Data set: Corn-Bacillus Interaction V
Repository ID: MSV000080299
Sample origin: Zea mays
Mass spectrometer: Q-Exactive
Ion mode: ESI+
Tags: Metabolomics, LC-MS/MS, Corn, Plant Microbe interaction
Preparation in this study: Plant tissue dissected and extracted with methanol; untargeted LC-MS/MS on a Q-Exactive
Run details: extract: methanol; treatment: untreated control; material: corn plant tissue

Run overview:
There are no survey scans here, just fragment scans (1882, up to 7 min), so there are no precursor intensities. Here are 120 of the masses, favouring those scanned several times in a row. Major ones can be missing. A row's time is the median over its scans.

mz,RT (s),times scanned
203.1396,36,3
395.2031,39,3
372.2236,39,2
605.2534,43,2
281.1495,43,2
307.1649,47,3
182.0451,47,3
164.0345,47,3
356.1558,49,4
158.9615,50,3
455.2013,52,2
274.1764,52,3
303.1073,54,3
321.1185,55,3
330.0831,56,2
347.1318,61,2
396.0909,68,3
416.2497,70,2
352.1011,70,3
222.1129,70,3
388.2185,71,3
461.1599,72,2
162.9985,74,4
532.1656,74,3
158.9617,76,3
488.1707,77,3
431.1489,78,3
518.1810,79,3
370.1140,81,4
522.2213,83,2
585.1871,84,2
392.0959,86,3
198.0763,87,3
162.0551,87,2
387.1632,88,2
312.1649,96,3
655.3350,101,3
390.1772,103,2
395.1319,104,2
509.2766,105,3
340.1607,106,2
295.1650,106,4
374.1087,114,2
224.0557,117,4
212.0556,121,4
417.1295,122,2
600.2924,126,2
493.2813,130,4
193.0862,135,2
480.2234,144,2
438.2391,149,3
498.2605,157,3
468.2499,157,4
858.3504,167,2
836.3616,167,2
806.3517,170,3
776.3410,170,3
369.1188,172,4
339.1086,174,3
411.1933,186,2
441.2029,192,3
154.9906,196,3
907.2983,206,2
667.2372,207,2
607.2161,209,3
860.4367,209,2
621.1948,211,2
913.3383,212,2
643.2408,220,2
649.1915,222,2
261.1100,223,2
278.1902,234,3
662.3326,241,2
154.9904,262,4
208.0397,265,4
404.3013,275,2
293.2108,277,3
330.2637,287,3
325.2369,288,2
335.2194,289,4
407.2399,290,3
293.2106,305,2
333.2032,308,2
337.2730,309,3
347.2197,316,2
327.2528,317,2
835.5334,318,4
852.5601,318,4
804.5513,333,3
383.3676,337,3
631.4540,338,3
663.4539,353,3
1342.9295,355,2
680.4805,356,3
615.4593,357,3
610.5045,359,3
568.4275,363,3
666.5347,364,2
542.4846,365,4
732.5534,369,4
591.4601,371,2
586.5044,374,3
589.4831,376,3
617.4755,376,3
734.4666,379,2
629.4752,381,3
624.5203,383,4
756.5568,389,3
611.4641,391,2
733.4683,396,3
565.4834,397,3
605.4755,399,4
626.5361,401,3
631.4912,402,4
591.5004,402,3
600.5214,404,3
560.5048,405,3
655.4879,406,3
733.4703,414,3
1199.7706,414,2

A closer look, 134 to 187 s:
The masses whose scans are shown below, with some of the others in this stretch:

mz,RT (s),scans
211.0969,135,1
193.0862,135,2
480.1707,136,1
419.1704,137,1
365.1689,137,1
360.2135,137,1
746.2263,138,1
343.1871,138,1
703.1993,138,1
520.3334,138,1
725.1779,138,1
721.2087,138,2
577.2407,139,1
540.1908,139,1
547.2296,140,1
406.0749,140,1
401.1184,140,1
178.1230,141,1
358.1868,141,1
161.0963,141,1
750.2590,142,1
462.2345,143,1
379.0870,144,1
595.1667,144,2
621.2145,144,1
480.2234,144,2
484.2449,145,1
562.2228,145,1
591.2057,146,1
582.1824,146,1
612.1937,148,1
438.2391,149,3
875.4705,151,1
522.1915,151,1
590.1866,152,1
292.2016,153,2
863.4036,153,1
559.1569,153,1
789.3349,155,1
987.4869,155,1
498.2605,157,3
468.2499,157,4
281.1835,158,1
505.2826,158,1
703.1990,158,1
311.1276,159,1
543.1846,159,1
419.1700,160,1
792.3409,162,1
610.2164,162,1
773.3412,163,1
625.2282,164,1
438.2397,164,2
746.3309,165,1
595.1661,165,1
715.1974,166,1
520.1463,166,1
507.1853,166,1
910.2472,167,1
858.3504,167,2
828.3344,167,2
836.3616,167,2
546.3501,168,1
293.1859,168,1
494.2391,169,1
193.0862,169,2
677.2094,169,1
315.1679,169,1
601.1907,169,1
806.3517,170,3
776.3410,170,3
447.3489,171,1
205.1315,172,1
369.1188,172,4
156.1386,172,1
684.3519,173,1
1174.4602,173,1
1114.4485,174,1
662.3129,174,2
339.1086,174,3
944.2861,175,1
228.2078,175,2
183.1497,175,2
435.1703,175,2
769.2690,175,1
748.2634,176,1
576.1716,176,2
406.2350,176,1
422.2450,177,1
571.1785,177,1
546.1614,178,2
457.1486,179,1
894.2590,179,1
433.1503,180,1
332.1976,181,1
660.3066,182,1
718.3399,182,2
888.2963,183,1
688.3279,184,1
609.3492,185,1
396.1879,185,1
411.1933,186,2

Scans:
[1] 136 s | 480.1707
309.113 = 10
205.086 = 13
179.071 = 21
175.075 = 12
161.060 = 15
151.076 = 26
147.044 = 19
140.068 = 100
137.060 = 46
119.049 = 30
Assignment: Tentative composition C23H30NO8S+. Estimated probability 0.79.
Peaks: 119.049 C8H7O+; 137.060 C8H9O2+; 147.044 C9H7O2+; 151.076 C9H11O2+; 161.060 C10H9O2+; 175.075 C11H11O2+; 179.071 C10H11O3+; 205.086 C12H13O3+; 309.113 C19H17O4+

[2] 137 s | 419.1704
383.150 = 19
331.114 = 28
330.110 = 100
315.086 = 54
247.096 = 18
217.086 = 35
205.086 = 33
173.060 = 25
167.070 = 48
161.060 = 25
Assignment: [M+H]+ of C22H26O8; probably syringaresinol, COc1cc(C2OCC3C(c4cc(OC)c(O)c(OC)c4)OCC23)cc(OC)c1O or a near isomer. Estimated probability 0.77.
Candidates for C22H26O8 [M+H]+, with the chance of each: 32% syringaresinol, COc1cc(C2OCC3C(c4cc(OC)c(O)c(OC)c4)OCC23)cc(OC)c1O; 68% something else
Peaks: 161.060 C10H9O2+; 167.070 C9H11O3+; 173.060 C11H9O2+; 205.086 C12H13O3+; 217.086 C13H13O3+; 247.096 C14H15O4+; 315.086 C17H15O6+; 330.110 C18H18O6+•; 383.150 C22H23O6+ (2 H2O lost)

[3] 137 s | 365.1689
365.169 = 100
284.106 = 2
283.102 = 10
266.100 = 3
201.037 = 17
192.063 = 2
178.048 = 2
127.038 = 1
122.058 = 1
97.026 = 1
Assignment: Tentative composition C18H25N2O6+. A better scan would help confirm this.

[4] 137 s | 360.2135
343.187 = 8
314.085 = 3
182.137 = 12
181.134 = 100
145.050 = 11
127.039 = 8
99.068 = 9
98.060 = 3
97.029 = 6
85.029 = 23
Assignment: Tentative composition C16H30N3O6+. Estimated probability 0.59.
Peaks: 85.029 C4H5O2+; 97.029 C5H5O2+; 127.039 C6H7O3+; 145.050 C6H9O4+; 181.134 C10H17N2O+; 343.187 C16H27N2O6+ (NH3 lost)

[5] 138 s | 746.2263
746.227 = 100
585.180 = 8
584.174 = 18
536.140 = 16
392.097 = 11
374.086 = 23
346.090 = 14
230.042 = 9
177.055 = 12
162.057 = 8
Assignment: C33H41NNaO17+; most likely C33H41NO17 as [M+Na]+. No structure assigned. Estimated probability 0.90.
Peaks: 177.055 C10H9O3+; 230.042 C10H9NNaO4+; 584.174 C27H31NNaO12+; 746.227 C33H41NNaO17+ (precursor)

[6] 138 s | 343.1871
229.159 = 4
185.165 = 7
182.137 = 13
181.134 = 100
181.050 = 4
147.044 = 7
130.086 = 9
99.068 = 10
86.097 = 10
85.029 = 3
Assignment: Losses from the precursor: C6H10O5 to 181.134. By mass alone: 86.097 C5H12N+. Tentative formulas, best first: C16H27N2O6+, score 0.37. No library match.

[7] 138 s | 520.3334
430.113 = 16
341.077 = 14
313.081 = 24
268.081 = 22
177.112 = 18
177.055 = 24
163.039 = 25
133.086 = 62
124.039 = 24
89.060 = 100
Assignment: Ion formula C22H50NO12+; adduct and structure open. Estimated probability 0.98. Class: Organooxygen compounds.
Peaks: 89.060 C4H9O2+; 133.086 C6H13O3+; 163.039 C9H7O3+; 177.055 C10H9O3+; 177.112 C8H17O4+

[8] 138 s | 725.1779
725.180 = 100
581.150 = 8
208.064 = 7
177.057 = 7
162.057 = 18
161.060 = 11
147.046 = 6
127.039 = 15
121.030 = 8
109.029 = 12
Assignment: No confident formula. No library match.

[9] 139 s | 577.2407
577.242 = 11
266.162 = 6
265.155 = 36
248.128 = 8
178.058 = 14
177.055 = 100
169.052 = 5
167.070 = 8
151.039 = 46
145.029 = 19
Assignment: Ion formula C28H37N2O11+; adduct and structure open. Estimated probability 0.98.
Peaks: 145.029 C9H5O2+; 151.039 C8H7O3+; 167.070 C9H11O3+; 177.055 C10H9O3+; 248.128 C14H18NO3+; 265.155 C14H21N2O3+; 577.242 C28H37N2O11+ (precursor)

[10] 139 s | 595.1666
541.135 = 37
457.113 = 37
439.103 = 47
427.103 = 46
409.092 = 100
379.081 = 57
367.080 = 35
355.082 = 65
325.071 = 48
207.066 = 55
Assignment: Ion formula C27H31O15+; adduct and structure open. Estimated probability 1.00.
Peaks: 207.066 C11H11O4+; 325.071 C18H13O6+; 355.082 C19H15O7+; 367.080 C20H15O7+; 427.103 C22H19O9+; 457.113 C23H21O10+; 541.135 C27H25O12+ (3 H2O lost)

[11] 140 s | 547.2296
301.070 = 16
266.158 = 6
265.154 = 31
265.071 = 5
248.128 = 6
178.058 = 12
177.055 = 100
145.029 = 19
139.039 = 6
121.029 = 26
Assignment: C27H35N2O10+; most likely C27H34N2O10 as [M+H]+. No structure assigned. Estimated probability 0.98.
Candidates for C27H34N2O10 [M+H]+, with the chance of each: 20% COc1cc(C=CC(=O)NCCCCN)ccc1OC1OC(COC(=O)c2ccc(O)cc2)C(O)C(O)C1O (in silico); 80% something else
Peaks: 121.029 C7H5O2+; 139.039 C7H7O3+; 145.029 C9H5O2+; 177.055 C10H9O3+; 248.128 C14H18NO3+; 265.071 C13H13O6+; 265.154 C14H21N2O3+; 301.070 C16H13O6+

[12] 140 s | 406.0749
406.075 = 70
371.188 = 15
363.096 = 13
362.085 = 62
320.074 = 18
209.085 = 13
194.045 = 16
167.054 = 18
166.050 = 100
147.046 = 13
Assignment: C16H17NNaO10+; most likely C16H17NO10 as [M+Na]+. No structure assigned. This ion alone may not settle the call. Estimated probability 0.88.
Peaks: 166.050 C8H8NO3+; 194.045 C9H8NO4+; 209.085 C14H11NO+•; 320.074 C13H15NNaO7+ (C3H2O3 lost); 362.085 C15H17NNaO8+ (CO2 lost); 406.075 C16H17NNaO10+ (precursor)

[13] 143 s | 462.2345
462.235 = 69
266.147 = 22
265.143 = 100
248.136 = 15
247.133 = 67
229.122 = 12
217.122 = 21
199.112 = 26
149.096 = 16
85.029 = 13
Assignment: C21H36NO10+; most likely C21H32O10 as [M+NH4]+. No structure assigned. Estimated probability 0.96. Class: Prenol lipids.
Candidates for C21H32O10 [M+NH4]+, with the chance of each: 27% dihydrophaseic acid 4-O-glucoside, CC(C=CC1(O)C2(C)COC1(C)CC(OC1OC(CO)C(O)C(O)C1O)C2)=CC(=O)O; 5% CC1C2(OC3OC(CO)C(O)C(O)C3O)CC34CC(=O)OC3(CC(O)C4C)C1(C)CO2; 68% something else
Peaks: 85.029 C4H5O2+; 149.096 C10H13O+; 199.112 C14H15O+; 217.122 C14H17O2+; 229.122 C15H17O2+; 247.133 C15H19O3+; 265.143 C15H21O4+; 462.235 C21H36NO10+ (precursor)

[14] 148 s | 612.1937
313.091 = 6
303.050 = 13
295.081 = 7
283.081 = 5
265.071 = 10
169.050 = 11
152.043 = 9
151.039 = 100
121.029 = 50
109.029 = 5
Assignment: [M+NH4]+ of C27H30O15; probably COc1cc2ccc1OC1OC(COC(=O)c3ccc(cc3)OC3OC(COC2=O)C(O)C(O)C3O)C(O)C(O)C1O or a near isomer. Estimated probability 0.72.
Peaks: 109.029 C6H5O2+; 121.029 C7H5O2+; 151.039 C8H7O3+; 169.050 C8H9O4+; 265.071 C13H13O6+; 283.081 C13H15O7+; 295.081 C14H15O7+; 303.050 C15H11O7+; 313.091 C14H17O8+

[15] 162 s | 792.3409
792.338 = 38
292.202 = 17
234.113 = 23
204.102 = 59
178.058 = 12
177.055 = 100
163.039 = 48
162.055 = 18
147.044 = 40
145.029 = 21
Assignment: C41H50N3O13+; most likely C41H49N3O13 as [M+H]+. No structure assigned. Estimated probability 0.80.
Peaks: 145.029 C9H5O2+; 147.044 C9H7O2+; 162.055 C9H8NO2+; 163.039 C9H7O3+; 177.055 C10H9O3+; 204.102 C12H14NO2+; 234.113 C13H16NO3+; 292.202 C16H26N3O2+; 792.338 C41H50N3O13+ (precursor)

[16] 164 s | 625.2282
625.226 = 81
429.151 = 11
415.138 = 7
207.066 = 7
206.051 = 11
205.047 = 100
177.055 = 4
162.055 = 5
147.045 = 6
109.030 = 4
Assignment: Tentative composition C31H38NaO12+. Estimated probability 0.67.
Peaks: 147.045 C9H7O2+; 177.055 C10H9O3+; 205.047 C9H10NaO4+; 207.066 C11H11O4+; 429.151 C21H26NaO8+; 625.226 C31H38NaO12+ (precursor)

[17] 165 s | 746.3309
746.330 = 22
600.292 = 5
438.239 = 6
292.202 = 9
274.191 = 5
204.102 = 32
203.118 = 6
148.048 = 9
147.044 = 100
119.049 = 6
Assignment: C40H48N3O11+; most likely C40H47N3O11 as [M+H]+. No structure assigned. Estimated probability 0.94.
Peaks: 119.049 C8H7O+; 147.044 C9H7O2+; 203.118 C12H15N2O+; 204.102 C12H14NO2+; 274.191 C16H24N3O+; 292.202 C16H26N3O2+; 438.239 C25H32N3O4+; 746.330 C40H48N3O11+ (precursor)

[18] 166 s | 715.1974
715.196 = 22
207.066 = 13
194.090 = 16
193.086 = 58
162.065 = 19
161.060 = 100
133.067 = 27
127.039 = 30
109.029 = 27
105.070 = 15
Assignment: By mass alone: 105.070 C8H9+. No confident formula. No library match.

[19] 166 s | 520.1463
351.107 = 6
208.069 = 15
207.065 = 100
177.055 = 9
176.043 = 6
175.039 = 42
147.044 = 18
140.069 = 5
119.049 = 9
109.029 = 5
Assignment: Ion formula C24H26NO12+; adduct and structure open. Estimated probability 0.97.
Peaks: 109.029 C6H5O2+; 119.049 C8H7O+; 147.044 C9H7O2+; 175.039 C10H7O3+; 177.055 C10H9O3+; 207.065 C11H11O4+; 351.107 C17H19O8+

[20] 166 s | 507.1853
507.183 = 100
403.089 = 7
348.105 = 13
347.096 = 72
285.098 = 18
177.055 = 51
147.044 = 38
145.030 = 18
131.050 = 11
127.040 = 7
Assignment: C23H32NaO11+; most likely C23H32O11 as [M+Na]+. No structure assigned. This ion alone may not settle the call. Estimated probability 0.88.
Peaks: 127.040 C6H7O3+; 131.050 C9H7O+; 147.044 C9H7O2+; 177.055 C10H9O3+; 285.098 C13H17O7+; 507.183 C23H32NaO11+ (precursor)

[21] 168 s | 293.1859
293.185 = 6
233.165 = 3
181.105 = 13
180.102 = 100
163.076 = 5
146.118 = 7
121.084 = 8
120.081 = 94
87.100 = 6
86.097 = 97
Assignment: Tentatively COC(=O)C(Cc1ccccc1)NC(=O)C(N)CC(C)C or a related isomer (C16H24N2O3, [M+H]+). Estimated probability 0.70. Class: Carboxylic acids and derivatives.
Peaks: 86.097 C5H12N+; 120.081 C8H10N+; 146.118 C7H16NO2+; 163.076 C10H11O2+; 180.102 C10H14NO2+; 293.185 C16H25N2O3+ (precursor)

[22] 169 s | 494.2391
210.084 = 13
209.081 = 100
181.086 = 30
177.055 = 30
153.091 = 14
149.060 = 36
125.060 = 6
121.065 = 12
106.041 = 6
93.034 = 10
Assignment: C25H36NO9+; most likely C25H32O9 as [M+NH4]+. No structure assigned. Estimated probability 0.99.
Candidates for C25H32O9 [M+NH4]+, with the chance of each: 12% COc1cc(C(OC(C)=O)C(C)Oc2c(OC)cc(C=CCO)cc2OC)cc(OC)c1OC; 88% something else
Peaks: 93.034 C6H5O+; 121.065 C8H9O+; 125.060 C7H9O2+; 149.060 C9H9O2+; 153.091 C9H13O2+; 177.055 C10H9O3+; 181.086 C10H13O3+; 209.081 C11H13O4+

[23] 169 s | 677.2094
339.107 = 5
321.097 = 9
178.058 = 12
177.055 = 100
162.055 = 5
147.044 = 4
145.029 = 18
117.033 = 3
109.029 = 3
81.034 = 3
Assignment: [M+H-H2O]+ of C32H38O17: helonioside A, COc1cc(C=CC(=O)OCC2OC(CO)(OC3OC(CO)C(O)C(O)C3O)C(OC(=O)C=Cc3ccc(O)c(OC)c3)C2O)ccc1O, or an isomer much like it. Estimated probability 0.94. Class: Cinnamic acids and derivatives.
Peaks: 145.029 C9H5O2+; 177.055 C10H9O3+; 321.097 C16H17O7+; 339.107 C16H19O8+

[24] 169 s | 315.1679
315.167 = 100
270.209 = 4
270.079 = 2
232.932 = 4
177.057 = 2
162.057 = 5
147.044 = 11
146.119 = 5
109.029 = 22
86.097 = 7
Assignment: Comes out with scan 21, and the two masses fit one molecule, C16H24N2O3, as [M+H]+ there and [M+Na]+ here. The ion is then C16H24N2NaO3+.
Peaks: 86.097 C5H12N+; 109.029 C6H5O2+; 147.044 C9H7O2+; 315.167 C16H24N2NaO3+ (precursor)

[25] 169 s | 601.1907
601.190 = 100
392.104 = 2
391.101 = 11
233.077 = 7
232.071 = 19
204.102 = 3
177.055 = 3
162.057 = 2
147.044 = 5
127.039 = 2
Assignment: C28H34NaO13+; most likely C28H34O13 as [M+Na]+. No structure assigned. Estimated probability 0.92.
Candidates for C28H34O13 [M+Na]+, with the chance of each: 21% COc1cc(C=CC(=O)OCC2OC(Oc3c(OC)cc(C=CCO)cc3OC)C(O)C(O)C2O)cc(OC)c1O (in silico); 79% something else
Peaks: 127.039 C6H7O3+; 147.044 C9H7O2+; 177.055 C10H9O3+; 232.071 C11H13NaO4+•; 233.077 C11H14NaO4+; 601.190 C28H34NaO13+ (precursor)

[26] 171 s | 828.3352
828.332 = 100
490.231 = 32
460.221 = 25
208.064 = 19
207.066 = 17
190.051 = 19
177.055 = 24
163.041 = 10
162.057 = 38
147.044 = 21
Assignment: C42H51N3NaO13+; most likely C42H51N3O13 as [M+Na]+. No structure assigned. This ion alone may not settle the call. Estimated probability 0.76.
Peaks: 147.044 C9H7O2+; 177.055 C10H9O3+; 190.051 C10H8NO3+; 207.066 C11H11O4+; 208.064 C13H8N2O+•; 828.332 C42H51N3NaO13+ (precursor)

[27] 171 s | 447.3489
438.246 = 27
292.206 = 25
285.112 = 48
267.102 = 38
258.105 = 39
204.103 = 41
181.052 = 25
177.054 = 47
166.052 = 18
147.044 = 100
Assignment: No confident formula. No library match.

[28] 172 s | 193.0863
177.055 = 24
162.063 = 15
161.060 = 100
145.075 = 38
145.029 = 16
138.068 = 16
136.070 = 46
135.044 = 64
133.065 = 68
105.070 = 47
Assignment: [M+H-H2O]+ of C11H14O4; probably Sinapyl alcohol, COc1cc(C=CCO)cc(OC)c1O or a near isomer. Estimated probability 0.73. Class: Phenols.
Candidates for C11H14O4 [M+H-H2O]+, with the chance of each: 24% Sinapyl alcohol, COc1cc(C=CCO)cc(OC)c1O; 76% something else
Peaks: 105.070 C8H9+ (C3H4O3 lost); 133.065 C9H9O+ (C2H4O2 lost); 135.044 C8H7O2+ (C3H6O lost); 138.068 C8H10O2+•; 145.029 C9H5O2+; 161.060 C10H9O2+ (CH4O lost); 177.055 C10H9O3+ (CH4 lost)

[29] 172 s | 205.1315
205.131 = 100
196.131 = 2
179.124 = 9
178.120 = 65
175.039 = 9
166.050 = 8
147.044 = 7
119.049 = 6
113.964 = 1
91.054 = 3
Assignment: Tentative composition C10H18N2NaO+. Estimated probability 0.64.
Peaks: 178.120 C9H17NNaO+ (HCN lost); 205.131 C10H18N2NaO+ (precursor)

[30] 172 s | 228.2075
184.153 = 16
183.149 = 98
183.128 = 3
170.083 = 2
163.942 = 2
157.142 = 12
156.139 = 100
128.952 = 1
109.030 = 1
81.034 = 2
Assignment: Tentative composition C12H26N3O+. A better scan would help confirm this. Estimated probability 0.84.
Peaks: 156.139 C9H18NO+ (C3H8N2 lost); 183.149 C10H19N2O+ (C2H7N lost)

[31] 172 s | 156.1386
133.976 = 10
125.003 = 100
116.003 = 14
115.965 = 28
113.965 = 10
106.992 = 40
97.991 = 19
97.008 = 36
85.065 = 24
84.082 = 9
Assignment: Tentative composition C9H18NO+. May be an in-source fragment. Much of the strong signal is not assigned to this ion.

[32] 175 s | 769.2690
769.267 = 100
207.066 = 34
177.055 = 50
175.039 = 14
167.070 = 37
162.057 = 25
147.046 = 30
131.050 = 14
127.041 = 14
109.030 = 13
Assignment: No confident formula. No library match.

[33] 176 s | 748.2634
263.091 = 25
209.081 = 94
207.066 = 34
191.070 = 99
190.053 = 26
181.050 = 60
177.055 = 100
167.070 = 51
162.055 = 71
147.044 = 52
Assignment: No confident formula. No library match.

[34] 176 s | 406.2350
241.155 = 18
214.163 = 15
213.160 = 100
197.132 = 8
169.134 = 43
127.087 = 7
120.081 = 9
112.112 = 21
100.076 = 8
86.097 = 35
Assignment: C21H32N3O5+; most likely C21H31N3O5 as [M+H]+. No structure assigned. Estimated probability 0.94.
Peaks: 86.097 C5H12N+; 100.076 C5H10NO+; 112.112 C7H14N+; 120.081 C8H10N+; 127.087 C6H11N2O+; 169.134 C9H17N2O+; 197.132 C15H17+; 213.160 C11H21N2O2+; 241.155 C12H21N2O3+

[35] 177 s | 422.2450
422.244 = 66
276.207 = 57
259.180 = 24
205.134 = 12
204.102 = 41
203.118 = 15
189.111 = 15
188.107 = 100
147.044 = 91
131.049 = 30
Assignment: Level 3: related to the [M+H]+ ion of Dicoumaroyl Spermidine, O=C(C=Cc1ccc(O)cc1)NCCCCNCCCNC(=O)C=Cc1ccc(O)cc1, with -O (-15.9949 Da). Formula C25H31N3O3, [M+H]+. The link is tentative.
Peaks: 131.049 C9H7O+; 147.044 C9H7O2+; 188.107 C12H14NO+; 203.118 C12H15N2O+; 204.102 C12H14NO2+; 205.134 C12H17N2O+; 259.180 C16H23N2O+; 276.207 C16H26N3O+; 422.244 C25H32N3O3+ (precursor)

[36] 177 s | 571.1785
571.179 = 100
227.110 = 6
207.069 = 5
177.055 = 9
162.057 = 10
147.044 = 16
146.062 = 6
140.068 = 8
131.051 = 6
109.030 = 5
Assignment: Ion formula C27H32NaO12+; adduct and structure open. A better scan would help confirm this.

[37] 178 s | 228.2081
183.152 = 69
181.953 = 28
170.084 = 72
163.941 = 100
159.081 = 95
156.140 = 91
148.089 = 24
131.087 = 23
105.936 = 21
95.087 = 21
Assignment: Tentative composition C12H26N3O+. A better scan would help confirm this.

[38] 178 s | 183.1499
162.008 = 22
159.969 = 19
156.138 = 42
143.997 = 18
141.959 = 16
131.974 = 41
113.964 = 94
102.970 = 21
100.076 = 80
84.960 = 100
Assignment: Ion formula C10H19N2O+; adduct and structure open. A better scan would help confirm this. Much of the strong signal is not assigned to this ion.

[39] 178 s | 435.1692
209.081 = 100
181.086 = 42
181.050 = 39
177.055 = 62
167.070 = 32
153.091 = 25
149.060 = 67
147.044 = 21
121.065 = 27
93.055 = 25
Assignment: By mass alone: 93.055 C3H9O3+. No confident formula. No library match.

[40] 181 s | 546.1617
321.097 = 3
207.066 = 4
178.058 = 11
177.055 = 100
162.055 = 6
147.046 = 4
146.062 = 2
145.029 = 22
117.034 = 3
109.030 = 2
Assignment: Tentative composition C26H28NO12+. Estimated probability 0.74.
Peaks: 145.029 C9H5O2+; 162.055 C9H8NO2+; 177.055 C10H9O3+

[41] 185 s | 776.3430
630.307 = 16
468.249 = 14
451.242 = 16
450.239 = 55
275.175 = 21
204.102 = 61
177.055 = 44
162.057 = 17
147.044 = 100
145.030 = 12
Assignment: C41H50N3O12+; most likely C41H49N3O12 as [M+H]+. No structure assigned. A better scan would help confirm this. Estimated probability 0.74.
Peaks: 147.044 C9H7O2+; 177.055 C10H9O3+; 204.102 C12H14NO2+; 275.175 C16H23N2O2+; 450.239 C26H32N3O4+; 468.249 C26H34N3O5+

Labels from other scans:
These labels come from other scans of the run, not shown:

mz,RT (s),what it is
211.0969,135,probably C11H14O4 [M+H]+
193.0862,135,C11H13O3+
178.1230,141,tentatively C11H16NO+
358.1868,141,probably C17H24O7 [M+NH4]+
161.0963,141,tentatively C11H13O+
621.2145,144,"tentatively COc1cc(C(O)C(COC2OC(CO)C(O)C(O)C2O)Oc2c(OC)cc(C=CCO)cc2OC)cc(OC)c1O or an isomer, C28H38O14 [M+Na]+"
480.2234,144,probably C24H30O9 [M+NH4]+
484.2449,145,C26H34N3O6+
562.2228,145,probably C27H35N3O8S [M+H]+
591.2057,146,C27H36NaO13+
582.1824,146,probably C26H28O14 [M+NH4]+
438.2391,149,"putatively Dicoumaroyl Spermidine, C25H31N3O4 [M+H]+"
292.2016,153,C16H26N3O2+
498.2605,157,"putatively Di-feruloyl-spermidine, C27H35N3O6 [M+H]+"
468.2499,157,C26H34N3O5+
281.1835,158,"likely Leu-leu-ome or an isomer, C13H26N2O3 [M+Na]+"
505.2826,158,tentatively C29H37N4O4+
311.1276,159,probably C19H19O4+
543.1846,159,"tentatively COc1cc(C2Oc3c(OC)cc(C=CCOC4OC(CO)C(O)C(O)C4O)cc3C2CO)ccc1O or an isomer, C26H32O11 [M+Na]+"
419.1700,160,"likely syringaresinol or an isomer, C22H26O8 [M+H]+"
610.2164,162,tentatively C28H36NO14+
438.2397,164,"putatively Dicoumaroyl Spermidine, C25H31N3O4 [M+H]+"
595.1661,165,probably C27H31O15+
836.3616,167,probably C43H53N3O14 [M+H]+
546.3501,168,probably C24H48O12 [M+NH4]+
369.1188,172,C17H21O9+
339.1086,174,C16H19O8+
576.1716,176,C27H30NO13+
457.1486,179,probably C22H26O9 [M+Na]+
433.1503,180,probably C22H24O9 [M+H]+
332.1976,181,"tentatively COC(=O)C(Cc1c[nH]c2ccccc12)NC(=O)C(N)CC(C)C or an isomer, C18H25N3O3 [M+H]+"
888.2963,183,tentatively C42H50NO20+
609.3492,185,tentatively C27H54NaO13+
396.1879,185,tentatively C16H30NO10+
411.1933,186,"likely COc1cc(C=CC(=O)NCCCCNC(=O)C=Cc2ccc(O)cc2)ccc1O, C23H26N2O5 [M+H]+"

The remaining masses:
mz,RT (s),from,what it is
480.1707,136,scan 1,tentatively C23H30NO8S+
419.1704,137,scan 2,"likely syringaresinol or an isomer, C22H26O8 [M+H]+"
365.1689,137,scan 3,tentatively C18H25N2O6+
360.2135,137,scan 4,tentatively C16H30N3O6+
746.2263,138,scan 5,probably C33H41NO17 [M+Na]+
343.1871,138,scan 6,unknown
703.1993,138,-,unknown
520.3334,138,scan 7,C22H50NO12+
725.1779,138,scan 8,unknown
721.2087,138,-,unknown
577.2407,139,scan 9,C28H37N2O11+
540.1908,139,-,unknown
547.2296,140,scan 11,probably C27H34N2O10 [M+H]+
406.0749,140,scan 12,probably C16H17NO10 [M+Na]+
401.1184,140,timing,probably [M+NH4]+ of the molecule that gives 406.0749 (C16H17NO10)
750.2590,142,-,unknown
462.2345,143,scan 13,probably C21H32O10 [M+NH4]+
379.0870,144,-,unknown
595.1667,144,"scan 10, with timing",probably [M+H]+ of the molecule that gives 612.1937 (C27H30O15)
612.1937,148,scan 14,"likely COc1cc2ccc1OC1OC(COC(=O)c3ccc(cc3)OC3OC(COC2=O)C(O)C(O)C3O)C(O)C(O)C1O or an isomer, C27H30O15 [M+NH4]+"
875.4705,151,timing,probably [2M+H]+ of the molecule that gives 438.2391 (putatively Dicoumaroyl Spermidine)
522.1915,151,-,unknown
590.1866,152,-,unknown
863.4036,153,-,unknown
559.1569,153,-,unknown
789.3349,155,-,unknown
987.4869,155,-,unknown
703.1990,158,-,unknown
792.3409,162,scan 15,probably C41H49N3O13 [M+H]+
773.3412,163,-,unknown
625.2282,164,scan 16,tentatively C31H38NaO12+
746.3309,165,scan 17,probably C40H47N3O11 [M+H]+
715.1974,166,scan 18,unknown
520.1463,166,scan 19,C24H26NO12+
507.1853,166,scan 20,probably C23H32O11 [M+Na]+
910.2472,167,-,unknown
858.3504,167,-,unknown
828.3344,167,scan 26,probably C42H51N3O13 [M+Na]+
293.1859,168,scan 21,"tentatively COC(=O)C(Cc1ccccc1)NC(=O)C(N)CC(C)C or an isomer, C16H24N2O3 [M+H]+"
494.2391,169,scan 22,probably C25H32O9 [M+NH4]+
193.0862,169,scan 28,"likely Sinapyl alcohol or an isomer, C11H14O4 [M+H-H2O]+"
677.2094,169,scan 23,"helonioside A or an isomer, C32H38O17 [M+H-H2O]+"
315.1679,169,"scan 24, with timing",probably [M+Na]+ of the molecule that gives 293.1859 (tentatively COC(=O)C(Cc1ccccc1)NC(=O)C(N)CC(C)C or an isomer)
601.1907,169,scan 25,probably C28H34O13 [M+Na]+
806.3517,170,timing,probably [M+H]+ of the molecule that gives 828.3344 (C42H51N3O13)
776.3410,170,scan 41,probably C41H49N3O12 [M+H]+
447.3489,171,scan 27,unknown
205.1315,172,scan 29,tentatively C10H18N2NaO+
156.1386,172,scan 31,tentatively C9H18NO+ (the spectrum may be mixed)
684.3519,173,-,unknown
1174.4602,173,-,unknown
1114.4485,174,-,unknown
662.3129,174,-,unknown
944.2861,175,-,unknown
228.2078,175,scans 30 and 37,tentatively C12H26N3O+
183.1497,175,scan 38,probably C10H19N2O+ (the spectrum may be mixed)
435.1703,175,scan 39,unknown
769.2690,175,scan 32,unknown
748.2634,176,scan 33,unknown
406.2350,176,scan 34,probably C21H31N3O5 [M+H]+
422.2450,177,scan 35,probably C25H31N3O3 [M+H]+
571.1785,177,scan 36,probably C27H32NaO12+
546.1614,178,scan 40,tentatively C26H28NO12+
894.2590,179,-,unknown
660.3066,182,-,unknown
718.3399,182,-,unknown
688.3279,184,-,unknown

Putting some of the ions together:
- At 140 s, 2 masses probably come from one molecule, C16H17NO10: 406.0749 [M+Na]+ and 401.1184 [M+NH4]+.
- At 148 s, 2 masses probably come from one molecule, likely COc1cc2ccc1OC1OC(COC(=O)c3ccc(cc3)OC3OC(COC2=O)C(O)C(O)C3O)C(O)C(O)C1O or an isomer (C27H30O15): 612.1937 [M+NH4]+ and 595.1667 [M+H]+.
- At 149 s, 2 masses probably come from one molecule, putatively Dicoumaroyl Spermidine (C25H31N3O4): 438.2391 [M+H]+ and 875.4705 [2M+H]+.
- At 167 s, 2 masses probably come from one molecule, C42H51N3O13: 828.3344 [M+Na]+ and 806.3517 [M+H]+.
- At 168 s, 2 masses probably come from one molecule, tentatively COC(=O)C(Cc1ccccc1)NC(=O)C(N)CC(C)C or an isomer (C16H24N2O3): 293.1859 [M+H]+ and 315.1679 [M+Na]+.